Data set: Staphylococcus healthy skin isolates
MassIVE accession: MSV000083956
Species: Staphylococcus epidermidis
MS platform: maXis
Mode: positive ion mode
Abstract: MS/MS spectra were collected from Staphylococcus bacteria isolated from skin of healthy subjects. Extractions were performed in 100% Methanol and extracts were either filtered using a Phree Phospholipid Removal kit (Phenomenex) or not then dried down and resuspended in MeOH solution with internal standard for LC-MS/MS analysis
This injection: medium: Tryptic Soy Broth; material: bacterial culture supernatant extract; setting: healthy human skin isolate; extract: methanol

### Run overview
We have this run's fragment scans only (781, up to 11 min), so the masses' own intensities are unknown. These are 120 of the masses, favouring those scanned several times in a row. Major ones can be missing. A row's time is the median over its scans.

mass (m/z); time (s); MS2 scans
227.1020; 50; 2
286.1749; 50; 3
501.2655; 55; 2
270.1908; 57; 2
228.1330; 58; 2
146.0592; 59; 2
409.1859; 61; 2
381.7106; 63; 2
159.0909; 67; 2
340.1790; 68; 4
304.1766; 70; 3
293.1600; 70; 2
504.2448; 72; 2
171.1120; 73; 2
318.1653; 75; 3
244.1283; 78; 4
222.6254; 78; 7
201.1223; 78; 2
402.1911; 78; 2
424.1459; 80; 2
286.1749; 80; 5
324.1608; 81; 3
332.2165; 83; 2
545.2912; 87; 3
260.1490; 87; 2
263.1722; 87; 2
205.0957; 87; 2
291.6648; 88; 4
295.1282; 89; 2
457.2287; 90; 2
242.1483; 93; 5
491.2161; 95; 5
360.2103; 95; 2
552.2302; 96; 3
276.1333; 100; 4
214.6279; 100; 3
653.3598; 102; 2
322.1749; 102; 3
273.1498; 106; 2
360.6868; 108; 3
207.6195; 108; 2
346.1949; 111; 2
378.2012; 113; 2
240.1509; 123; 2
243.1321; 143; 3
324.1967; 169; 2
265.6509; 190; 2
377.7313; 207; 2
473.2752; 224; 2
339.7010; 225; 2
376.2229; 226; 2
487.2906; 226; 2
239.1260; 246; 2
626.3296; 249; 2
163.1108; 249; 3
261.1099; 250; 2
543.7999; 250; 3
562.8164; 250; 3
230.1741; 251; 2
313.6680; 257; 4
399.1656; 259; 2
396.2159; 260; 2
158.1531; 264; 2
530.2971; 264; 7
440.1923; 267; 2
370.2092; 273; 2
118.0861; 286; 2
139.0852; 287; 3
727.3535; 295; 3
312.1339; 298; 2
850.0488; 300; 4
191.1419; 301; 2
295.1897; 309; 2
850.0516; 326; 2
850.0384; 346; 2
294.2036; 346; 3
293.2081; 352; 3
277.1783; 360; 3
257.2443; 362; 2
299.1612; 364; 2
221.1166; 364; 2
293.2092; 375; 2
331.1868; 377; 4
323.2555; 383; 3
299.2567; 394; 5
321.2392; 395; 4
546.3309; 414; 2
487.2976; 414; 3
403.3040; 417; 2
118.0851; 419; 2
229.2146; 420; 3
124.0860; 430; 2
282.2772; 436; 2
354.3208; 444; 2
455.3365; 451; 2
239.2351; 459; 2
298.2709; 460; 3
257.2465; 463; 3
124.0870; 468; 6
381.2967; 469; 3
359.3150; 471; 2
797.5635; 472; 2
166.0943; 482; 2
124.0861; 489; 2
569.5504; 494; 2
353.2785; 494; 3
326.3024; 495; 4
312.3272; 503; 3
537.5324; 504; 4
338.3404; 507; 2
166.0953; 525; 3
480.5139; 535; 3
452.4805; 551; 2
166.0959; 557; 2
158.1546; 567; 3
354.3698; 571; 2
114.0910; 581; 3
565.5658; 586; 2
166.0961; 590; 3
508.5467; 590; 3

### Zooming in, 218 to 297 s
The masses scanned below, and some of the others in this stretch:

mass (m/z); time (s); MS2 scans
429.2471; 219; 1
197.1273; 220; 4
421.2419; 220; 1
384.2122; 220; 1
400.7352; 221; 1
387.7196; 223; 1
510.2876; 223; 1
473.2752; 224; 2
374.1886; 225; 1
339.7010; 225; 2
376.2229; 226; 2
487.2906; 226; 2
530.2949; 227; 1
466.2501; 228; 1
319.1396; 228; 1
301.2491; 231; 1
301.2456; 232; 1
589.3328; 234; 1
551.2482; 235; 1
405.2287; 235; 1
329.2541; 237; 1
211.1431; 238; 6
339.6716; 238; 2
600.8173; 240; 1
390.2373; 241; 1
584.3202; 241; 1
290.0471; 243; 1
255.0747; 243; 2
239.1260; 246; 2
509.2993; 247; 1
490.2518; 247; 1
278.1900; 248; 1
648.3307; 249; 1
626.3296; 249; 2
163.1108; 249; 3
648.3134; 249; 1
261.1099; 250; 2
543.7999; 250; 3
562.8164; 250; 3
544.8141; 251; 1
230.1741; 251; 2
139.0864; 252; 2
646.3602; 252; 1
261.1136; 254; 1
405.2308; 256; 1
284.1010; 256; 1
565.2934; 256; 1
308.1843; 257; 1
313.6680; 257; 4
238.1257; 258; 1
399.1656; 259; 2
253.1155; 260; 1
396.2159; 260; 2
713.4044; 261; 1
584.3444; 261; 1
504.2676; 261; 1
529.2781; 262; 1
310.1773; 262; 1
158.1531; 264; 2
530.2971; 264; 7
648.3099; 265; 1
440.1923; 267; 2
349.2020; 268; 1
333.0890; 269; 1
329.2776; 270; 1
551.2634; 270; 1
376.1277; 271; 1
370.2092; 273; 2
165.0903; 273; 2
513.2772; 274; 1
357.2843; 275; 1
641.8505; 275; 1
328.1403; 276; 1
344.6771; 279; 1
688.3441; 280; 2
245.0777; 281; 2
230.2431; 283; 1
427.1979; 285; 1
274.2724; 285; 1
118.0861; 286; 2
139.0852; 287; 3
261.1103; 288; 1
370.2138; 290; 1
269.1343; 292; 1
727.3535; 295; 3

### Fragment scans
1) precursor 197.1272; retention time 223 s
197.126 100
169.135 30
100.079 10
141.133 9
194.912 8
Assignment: Ion C10H17N2O2+, likely [M+H]+ of C10H16N2O2; structure open. A better scan would help confirm this.
Peak assignments: 197.126: C10H17N2O2+ precursor; 169.135: C9H17N2O+ (loss of CO)

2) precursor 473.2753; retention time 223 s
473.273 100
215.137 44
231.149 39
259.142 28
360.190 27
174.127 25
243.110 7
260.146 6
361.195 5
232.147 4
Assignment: Tentative composition C25H37N4O5+.
Peak assignments: 473.273: C25H37N4O5+ precursor; 360.190: C19H26N3O4+; 231.149: C14H19N2O+; 215.137: C10H19N2O3+; 174.127: C12H16N+

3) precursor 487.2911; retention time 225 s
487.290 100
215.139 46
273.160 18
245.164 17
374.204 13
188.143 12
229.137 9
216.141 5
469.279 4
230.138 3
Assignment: Tentative composition C26H39N4O5+.
Peak assignments: 487.290: C26H39N4O5+ precursor; 469.279: C26H37N4O4+ (loss of H2O); 374.204: C20H28N3O4+; 273.160: C16H21N2O2+; 245.164: C15H21N2O+; 215.139: C10H19N2O3+; 188.143: C13H18N+

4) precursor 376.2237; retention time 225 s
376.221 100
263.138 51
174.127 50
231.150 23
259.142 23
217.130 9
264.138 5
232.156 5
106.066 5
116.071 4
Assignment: Tentative composition C20H30N3O4+. Class: Carboxylic acids and derivatives.
Peak assignments: 263.138: C14H19N2O3+; 259.142: C15H19N2O2+; 231.150: C14H19N2O+; 174.127: C12H16N+; 116.071: C5H10NO2+; 106.066: C7H8N+

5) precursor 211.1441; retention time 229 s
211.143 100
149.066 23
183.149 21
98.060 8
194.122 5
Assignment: Ion C11H19N2O2+, likely [M+H]+ of C11H18N2O2; structure open.
Candidates for C11H18N2O2 [M+H]+, with the chance of each: Cyclo(proline-leucine), CC(C)CC1NC(=O)C2CCCN2C1=O 0.36; something else 0.64
Peak assignments: 211.143: C11H19N2O2+ precursor; 183.149: C10H19N2O+ (loss of CO); 98.060: C5H8NO+

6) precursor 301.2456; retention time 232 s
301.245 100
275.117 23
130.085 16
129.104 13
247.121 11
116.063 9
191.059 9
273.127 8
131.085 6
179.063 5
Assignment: Ion formula C16H33N2O3+; adduct and structure open. A better scan would help confirm this.

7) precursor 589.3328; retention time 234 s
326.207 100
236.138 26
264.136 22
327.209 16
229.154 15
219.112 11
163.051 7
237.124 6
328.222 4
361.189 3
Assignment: Ion C29H45N6O7+, likely [M+H]+ of C29H44N6O7; structure open.
Peak assignments: 237.124: C12H17N2O3+; 236.138: C12H18N3O2+; 229.154: C11H21N2O3+; 219.112: C12H15N2O2+; 163.051: C8H7N2O2+

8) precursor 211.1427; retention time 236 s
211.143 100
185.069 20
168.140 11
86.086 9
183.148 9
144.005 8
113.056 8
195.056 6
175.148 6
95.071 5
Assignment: Tentative composition C11H19N2O2+. A better scan would help confirm this.

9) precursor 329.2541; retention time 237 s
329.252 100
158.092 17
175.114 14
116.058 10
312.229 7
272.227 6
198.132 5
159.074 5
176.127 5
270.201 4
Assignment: Ion C16H33N4O3+, likely [M+H]+ of C16H32N4O3; structure open.
Candidates for C16H32N4O3 [M+H]+, with the chance of each: C10:0 N-Acyl Arginine, CCCCCCCCCC(=O)NC(CCCNC(=N)N)C(=O)O (in silico) 0.13; something else 0.87
Peak assignments: 329.252: C16H33N4O3+ precursor; 312.229: C16H30N3O3+ (loss of NH3); 158.092: C6H12N3O2+

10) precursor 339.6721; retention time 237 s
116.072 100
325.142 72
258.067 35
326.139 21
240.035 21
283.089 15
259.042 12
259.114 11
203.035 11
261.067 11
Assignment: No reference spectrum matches. Formula: undetermined. Fragments with one fitting formula: 116.072 C5H10NO2+.

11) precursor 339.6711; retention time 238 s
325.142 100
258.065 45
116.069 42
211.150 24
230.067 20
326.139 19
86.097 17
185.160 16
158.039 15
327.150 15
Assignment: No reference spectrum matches. Formula: undetermined. Fragments with one fitting formula: 116.069 C5H10NO2+, 86.097 C5H12N+. Possible markers: 86.097 (leucine or isoleucine immonium).

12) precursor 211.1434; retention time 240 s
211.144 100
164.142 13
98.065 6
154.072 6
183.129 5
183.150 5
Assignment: Tentative composition C11H19N2O2+.

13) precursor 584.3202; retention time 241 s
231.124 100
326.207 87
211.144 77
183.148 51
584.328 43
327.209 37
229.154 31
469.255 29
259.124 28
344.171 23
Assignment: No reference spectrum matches. Formula: undetermined.

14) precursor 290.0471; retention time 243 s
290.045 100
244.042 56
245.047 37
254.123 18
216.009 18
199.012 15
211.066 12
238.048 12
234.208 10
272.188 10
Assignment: Ion formula C14H12NO4S+; adduct and structure open. A better scan would help confirm this.

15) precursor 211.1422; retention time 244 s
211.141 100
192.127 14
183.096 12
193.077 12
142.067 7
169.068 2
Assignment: Tentative composition C11H19N2O2+. A better scan would help confirm this.

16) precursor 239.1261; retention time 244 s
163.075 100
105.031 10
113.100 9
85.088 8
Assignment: Ion C13H19O4+, likely [M+H]+ of C13H18O4; structure open. Class: Benzene and substituted derivatives. A better scan would help confirm this.
Peak assignments: 163.075: C10H11O2+ (loss of C3H8O2)

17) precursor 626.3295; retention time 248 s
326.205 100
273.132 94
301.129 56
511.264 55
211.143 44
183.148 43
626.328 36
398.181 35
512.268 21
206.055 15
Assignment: Ion C31H44N7O7+, likely [M+H]+ of C31H43N7O7; structure open.
Peak assignments: 626.328: C31H44N7O7+ precursor; 211.143: C11H19N2O2+; 206.055: C9H8N3O3+; 183.148: C10H19N2O+

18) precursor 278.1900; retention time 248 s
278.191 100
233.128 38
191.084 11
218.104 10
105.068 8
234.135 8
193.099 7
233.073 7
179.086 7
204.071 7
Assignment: Ion formula C20H24N+; adduct and structure open. A better scan would help confirm this.

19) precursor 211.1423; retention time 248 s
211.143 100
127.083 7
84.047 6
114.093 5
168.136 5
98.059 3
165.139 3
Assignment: Ion C11H19N2O2+, likely [M+H]+ of C11H18N2O2; structure open.

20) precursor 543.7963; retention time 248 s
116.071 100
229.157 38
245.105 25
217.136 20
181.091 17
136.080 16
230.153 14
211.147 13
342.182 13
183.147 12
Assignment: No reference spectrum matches. Formula: undetermined. Fragments with one fitting formula: 116.071 C5H10NO2+.

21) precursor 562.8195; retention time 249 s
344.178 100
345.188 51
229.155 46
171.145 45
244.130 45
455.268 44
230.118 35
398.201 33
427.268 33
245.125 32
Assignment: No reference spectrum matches. Formula: undetermined.

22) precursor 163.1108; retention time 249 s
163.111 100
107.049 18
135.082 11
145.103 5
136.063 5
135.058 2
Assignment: Tentative composition C11H15O+.
Candidates for C11H14O [M+H]+, with the chance of each: 2-pent-1-enylcyclohexa-2,4-dien-1-one, CCCC=CC1=CC=CCC1=O 0.28; 7-ethyl-3,4-dihydro-2H-chromene, CCc1ccc2c(c1)OCCC2 0.03; 5,6-bis(ethenylidene)-2,2-dimethyloxane, C=C=C1CCC(C)(C)OC1=C=C 0.03; something else 0.66
Peak assignments: 163.111: C11H15O+ precursor; 135.082: C9H11O+ (loss of C2H4); 107.049: C7H7O+ (loss of C4H8)

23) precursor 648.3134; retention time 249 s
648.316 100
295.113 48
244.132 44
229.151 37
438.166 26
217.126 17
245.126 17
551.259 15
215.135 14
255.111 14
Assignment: Appears at about the same time as scan 17, and together they fit one molecule, C31H43N7O7, as [M+H]+ there and [M+Na]+ here. The ion is then C31H43N7NaO7+.
Peak assignments: 648.316: C31H43N7NaO7+ precursor; 229.151: C9H22N2NaO3+; 217.126: C6H18N4NaO3+; 215.135: C8H20N2NaO3+

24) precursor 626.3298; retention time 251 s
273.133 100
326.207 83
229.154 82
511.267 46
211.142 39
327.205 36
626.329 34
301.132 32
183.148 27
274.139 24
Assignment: Tentative composition C31H44N7O7+.
Peak assignments: 626.329: C31H44N7O7+ precursor; 229.154: C11H21N2O3+

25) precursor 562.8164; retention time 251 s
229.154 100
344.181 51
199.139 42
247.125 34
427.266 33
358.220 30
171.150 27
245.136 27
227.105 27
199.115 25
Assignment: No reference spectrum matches. Formula: undetermined.

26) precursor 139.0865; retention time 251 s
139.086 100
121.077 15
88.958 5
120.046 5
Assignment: Tentative composition C7H11N2O+.
Candidates for C7H10N2O [M+H]+, with the chance of each: (5-cyclopropyl-1H-imidazol-2-yl)methanol, OCc1ncc(C2CC2)[nH]1 0.25; (2-cyclopropyl-1H-imidazol-5-yl)methanol, OCc1cnc(C2CC2)[nH]1 0.03; something else 0.72
Peak assignments: 139.086: C7H11N2O+ precursor; 121.077: C7H9N2+ (loss of H2O)

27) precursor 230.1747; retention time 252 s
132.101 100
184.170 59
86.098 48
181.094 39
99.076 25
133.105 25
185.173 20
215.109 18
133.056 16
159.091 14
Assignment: Ion C12H24NO3+, likely [M+H]+ of C12H23NO3; structure open. A better scan would help confirm this.
Peak assignments: 184.170: C11H22NO+ (loss of CH2O2); 132.101: C6H14NO2+ (loss of C6H10O); 86.098: C5H12N+

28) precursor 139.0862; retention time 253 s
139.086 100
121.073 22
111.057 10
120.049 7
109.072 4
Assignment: Ion C7H11N2O+, likely [M+H]+ of C7H10N2O; structure open.

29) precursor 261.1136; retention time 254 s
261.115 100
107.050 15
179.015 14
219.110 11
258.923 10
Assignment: Tentative composition C15H17O4+. A better scan would help confirm this.

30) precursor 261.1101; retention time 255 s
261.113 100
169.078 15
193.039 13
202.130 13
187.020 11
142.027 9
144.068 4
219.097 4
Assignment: Elutes with scan 16, and together they fit one molecule, C13H18O4, as [M+H]+ there and [M+Na]+ here. Without that clue: Tentative composition C15H17O4+. A better scan would help confirm this.

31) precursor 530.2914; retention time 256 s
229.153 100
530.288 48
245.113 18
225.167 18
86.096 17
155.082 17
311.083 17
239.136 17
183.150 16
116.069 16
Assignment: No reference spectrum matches. Formula: undetermined. Fragments with one fitting formula: 116.069 C5H10NO2+, 86.096 C5H12N+. Possible markers: 86.096 (leucine or isoleucine immonium).

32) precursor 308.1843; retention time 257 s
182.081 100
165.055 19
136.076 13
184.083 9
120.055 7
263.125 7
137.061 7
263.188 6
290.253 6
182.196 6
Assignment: Tentatively Tyr-C8:0, CCCCCCCC(=O)NC(Cc1ccc(O)cc1)C(=O)O (C17H25NO4, [M+H]+). Class: Carboxylic acids and derivatives.
Candidates for C17H25NO4 [M+H]+, with the chance of each: Tyr-C8:0, CCCCCCCC(=O)NC(Cc1ccc(O)cc1)C(=O)O 0.57; something else 0.43
Peak assignments: 263.125: C15H19O4+ (loss of C2H7N); 182.081: C9H12NO3+; 165.055: C9H9O3+; 137.061: C8H9O2+; 136.076: C8H10NO+

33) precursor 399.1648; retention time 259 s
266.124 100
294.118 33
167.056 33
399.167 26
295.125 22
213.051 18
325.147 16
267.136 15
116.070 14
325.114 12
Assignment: Ion C20H23N4O5+, likely [M+H]+ of C20H22N4O5; structure open. A better scan would help confirm this.
Candidates for C20H22N4O5 [M+H]+, with the chance of each: CC(C)C(NC(=O)c1cc2c(cn1)[nH]c1ccccc12)C(=O)NC(CO)C(=O)O (in silico) 0.19; something else 0.81
Peak assignments: 399.167: C20H23N4O5+ precursor; 295.125: C14H19N2O5+; 213.051: C8H9N2O5+; 167.056: C6H7N4O2+; 116.070: C5H10NO2+

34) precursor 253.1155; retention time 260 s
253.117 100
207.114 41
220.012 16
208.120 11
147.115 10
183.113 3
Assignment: Ion C12H17N2O4+, likely [M+H]+ of C12H16N2O4; structure open. A better scan would help confirm this.
Peak assignments: 253.117: C12H17N2O4+ precursor; 207.114: C11H15N2O2+ (loss of CH2O2); 183.113: C9H15N2O2+ (loss of C3H2O2); 147.115: C11H15+

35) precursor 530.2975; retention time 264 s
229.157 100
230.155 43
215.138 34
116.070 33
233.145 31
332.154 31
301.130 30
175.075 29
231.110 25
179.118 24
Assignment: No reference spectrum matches. Formula: undetermined. Fragments with one fitting formula: 116.070 C5H10NO2+.

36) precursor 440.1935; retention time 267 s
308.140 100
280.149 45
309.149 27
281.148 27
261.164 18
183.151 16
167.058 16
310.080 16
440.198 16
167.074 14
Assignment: Ion C22H26N5O5+, likely [M+H]+ of C22H25N5O5; structure open. A better scan would help confirm this.
Candidates for C22H25N5O5 [M+H]+, with the chance of each: CC(C)CC(NC(=O)c1cc2c(cn1)[nH]c1ccccc12)C(=O)NC(CC(N)=O)C(=O)O (in silico) 0.13; something else 0.87
Peak assignments: 310.080: C16H12N3O4+; 308.140: C18H18N3O2+; 281.148: C14H21N2O4+

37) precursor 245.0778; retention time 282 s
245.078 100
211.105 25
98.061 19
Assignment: Ion formula C12H14NaO4+; adduct and structure open. Another ion of the same compound would help confirm this.

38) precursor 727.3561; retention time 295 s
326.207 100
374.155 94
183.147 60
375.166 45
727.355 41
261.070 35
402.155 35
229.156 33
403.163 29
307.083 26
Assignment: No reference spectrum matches. Formula: undetermined.

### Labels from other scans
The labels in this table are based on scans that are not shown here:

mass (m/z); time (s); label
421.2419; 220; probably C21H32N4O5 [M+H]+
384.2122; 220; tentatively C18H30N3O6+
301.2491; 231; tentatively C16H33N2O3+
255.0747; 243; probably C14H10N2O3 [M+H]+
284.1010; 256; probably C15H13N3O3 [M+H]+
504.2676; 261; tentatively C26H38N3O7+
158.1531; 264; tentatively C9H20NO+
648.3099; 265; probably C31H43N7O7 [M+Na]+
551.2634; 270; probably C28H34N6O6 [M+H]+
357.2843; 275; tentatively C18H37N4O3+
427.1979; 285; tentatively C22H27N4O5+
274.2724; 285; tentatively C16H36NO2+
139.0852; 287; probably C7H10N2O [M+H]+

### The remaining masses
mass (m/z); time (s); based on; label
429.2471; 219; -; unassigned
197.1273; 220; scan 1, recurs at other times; probably C10H16N2O2 [M+H]+ (perhaps background, or a peak's tail)
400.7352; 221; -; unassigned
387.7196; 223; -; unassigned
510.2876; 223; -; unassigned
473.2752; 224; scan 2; tentatively C25H37N4O5+
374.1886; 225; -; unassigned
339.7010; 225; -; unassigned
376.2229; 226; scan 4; tentatively C20H30N3O4+
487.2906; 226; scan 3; tentatively C26H39N4O5+
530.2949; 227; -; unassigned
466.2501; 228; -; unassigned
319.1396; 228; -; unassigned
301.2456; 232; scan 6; probably C16H33N2O3+
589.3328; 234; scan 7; probably C29H44N6O7 [M+H]+
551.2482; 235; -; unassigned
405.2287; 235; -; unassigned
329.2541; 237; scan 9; probably C16H32N4O3 [M+H]+
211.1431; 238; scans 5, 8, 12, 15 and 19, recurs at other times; probably C11H18N2O2 [M+H]+ (perhaps background, or a peak's tail)
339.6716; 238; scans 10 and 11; unassigned
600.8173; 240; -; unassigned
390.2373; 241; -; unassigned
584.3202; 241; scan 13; unassigned
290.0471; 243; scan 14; probably C14H12NO4S+
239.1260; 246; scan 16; probably C13H18O4 [M+H]+
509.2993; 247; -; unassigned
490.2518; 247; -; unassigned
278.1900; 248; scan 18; probably C20H24N+
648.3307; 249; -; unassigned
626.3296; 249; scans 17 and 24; probably C31H43N7O7 [M+H]+
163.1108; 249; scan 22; tentatively C11H15O+
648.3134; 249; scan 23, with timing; probably [M+Na]+ of the molecule that gives 626.3296 (C31H43N7O7)
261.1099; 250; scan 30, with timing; tentatively C15H17O4+, though it may just be [M+Na]+ of the molecule that gives 239.1260 (C13H18O4)
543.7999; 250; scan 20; unassigned
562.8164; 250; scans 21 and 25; unassigned
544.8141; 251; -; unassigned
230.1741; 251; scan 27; probably C12H23NO3 [M+H]+
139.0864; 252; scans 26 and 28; probably C7H10N2O [M+H]+
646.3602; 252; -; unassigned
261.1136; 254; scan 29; tentatively C15H17O4+
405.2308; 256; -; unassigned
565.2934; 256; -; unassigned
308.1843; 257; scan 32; tentatively Tyr-C8:0, C17H25NO4 [M+H]+
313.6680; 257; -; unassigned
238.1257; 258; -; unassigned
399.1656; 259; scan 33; probably C20H22N4O5 [M+H]+
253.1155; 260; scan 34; probably C12H16N2O4 [M+H]+
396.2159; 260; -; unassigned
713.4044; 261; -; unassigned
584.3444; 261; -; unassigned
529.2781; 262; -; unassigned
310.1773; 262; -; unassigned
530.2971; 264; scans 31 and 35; unassigned
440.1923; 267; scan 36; probably C22H25N5O5 [M+H]+
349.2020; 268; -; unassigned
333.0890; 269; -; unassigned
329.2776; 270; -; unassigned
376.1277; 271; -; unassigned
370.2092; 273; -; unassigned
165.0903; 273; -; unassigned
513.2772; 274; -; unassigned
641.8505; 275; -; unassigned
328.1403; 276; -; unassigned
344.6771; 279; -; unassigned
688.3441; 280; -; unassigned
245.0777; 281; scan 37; probably C12H14NaO4+
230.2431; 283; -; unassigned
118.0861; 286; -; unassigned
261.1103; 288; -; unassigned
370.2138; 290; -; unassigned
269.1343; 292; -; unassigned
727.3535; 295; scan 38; unassigned

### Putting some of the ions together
- At 249 s, 2 masses probably come from one molecule, C31H43N7O7: 626.3296 [M+H]+ and 648.3134 [M+Na]+.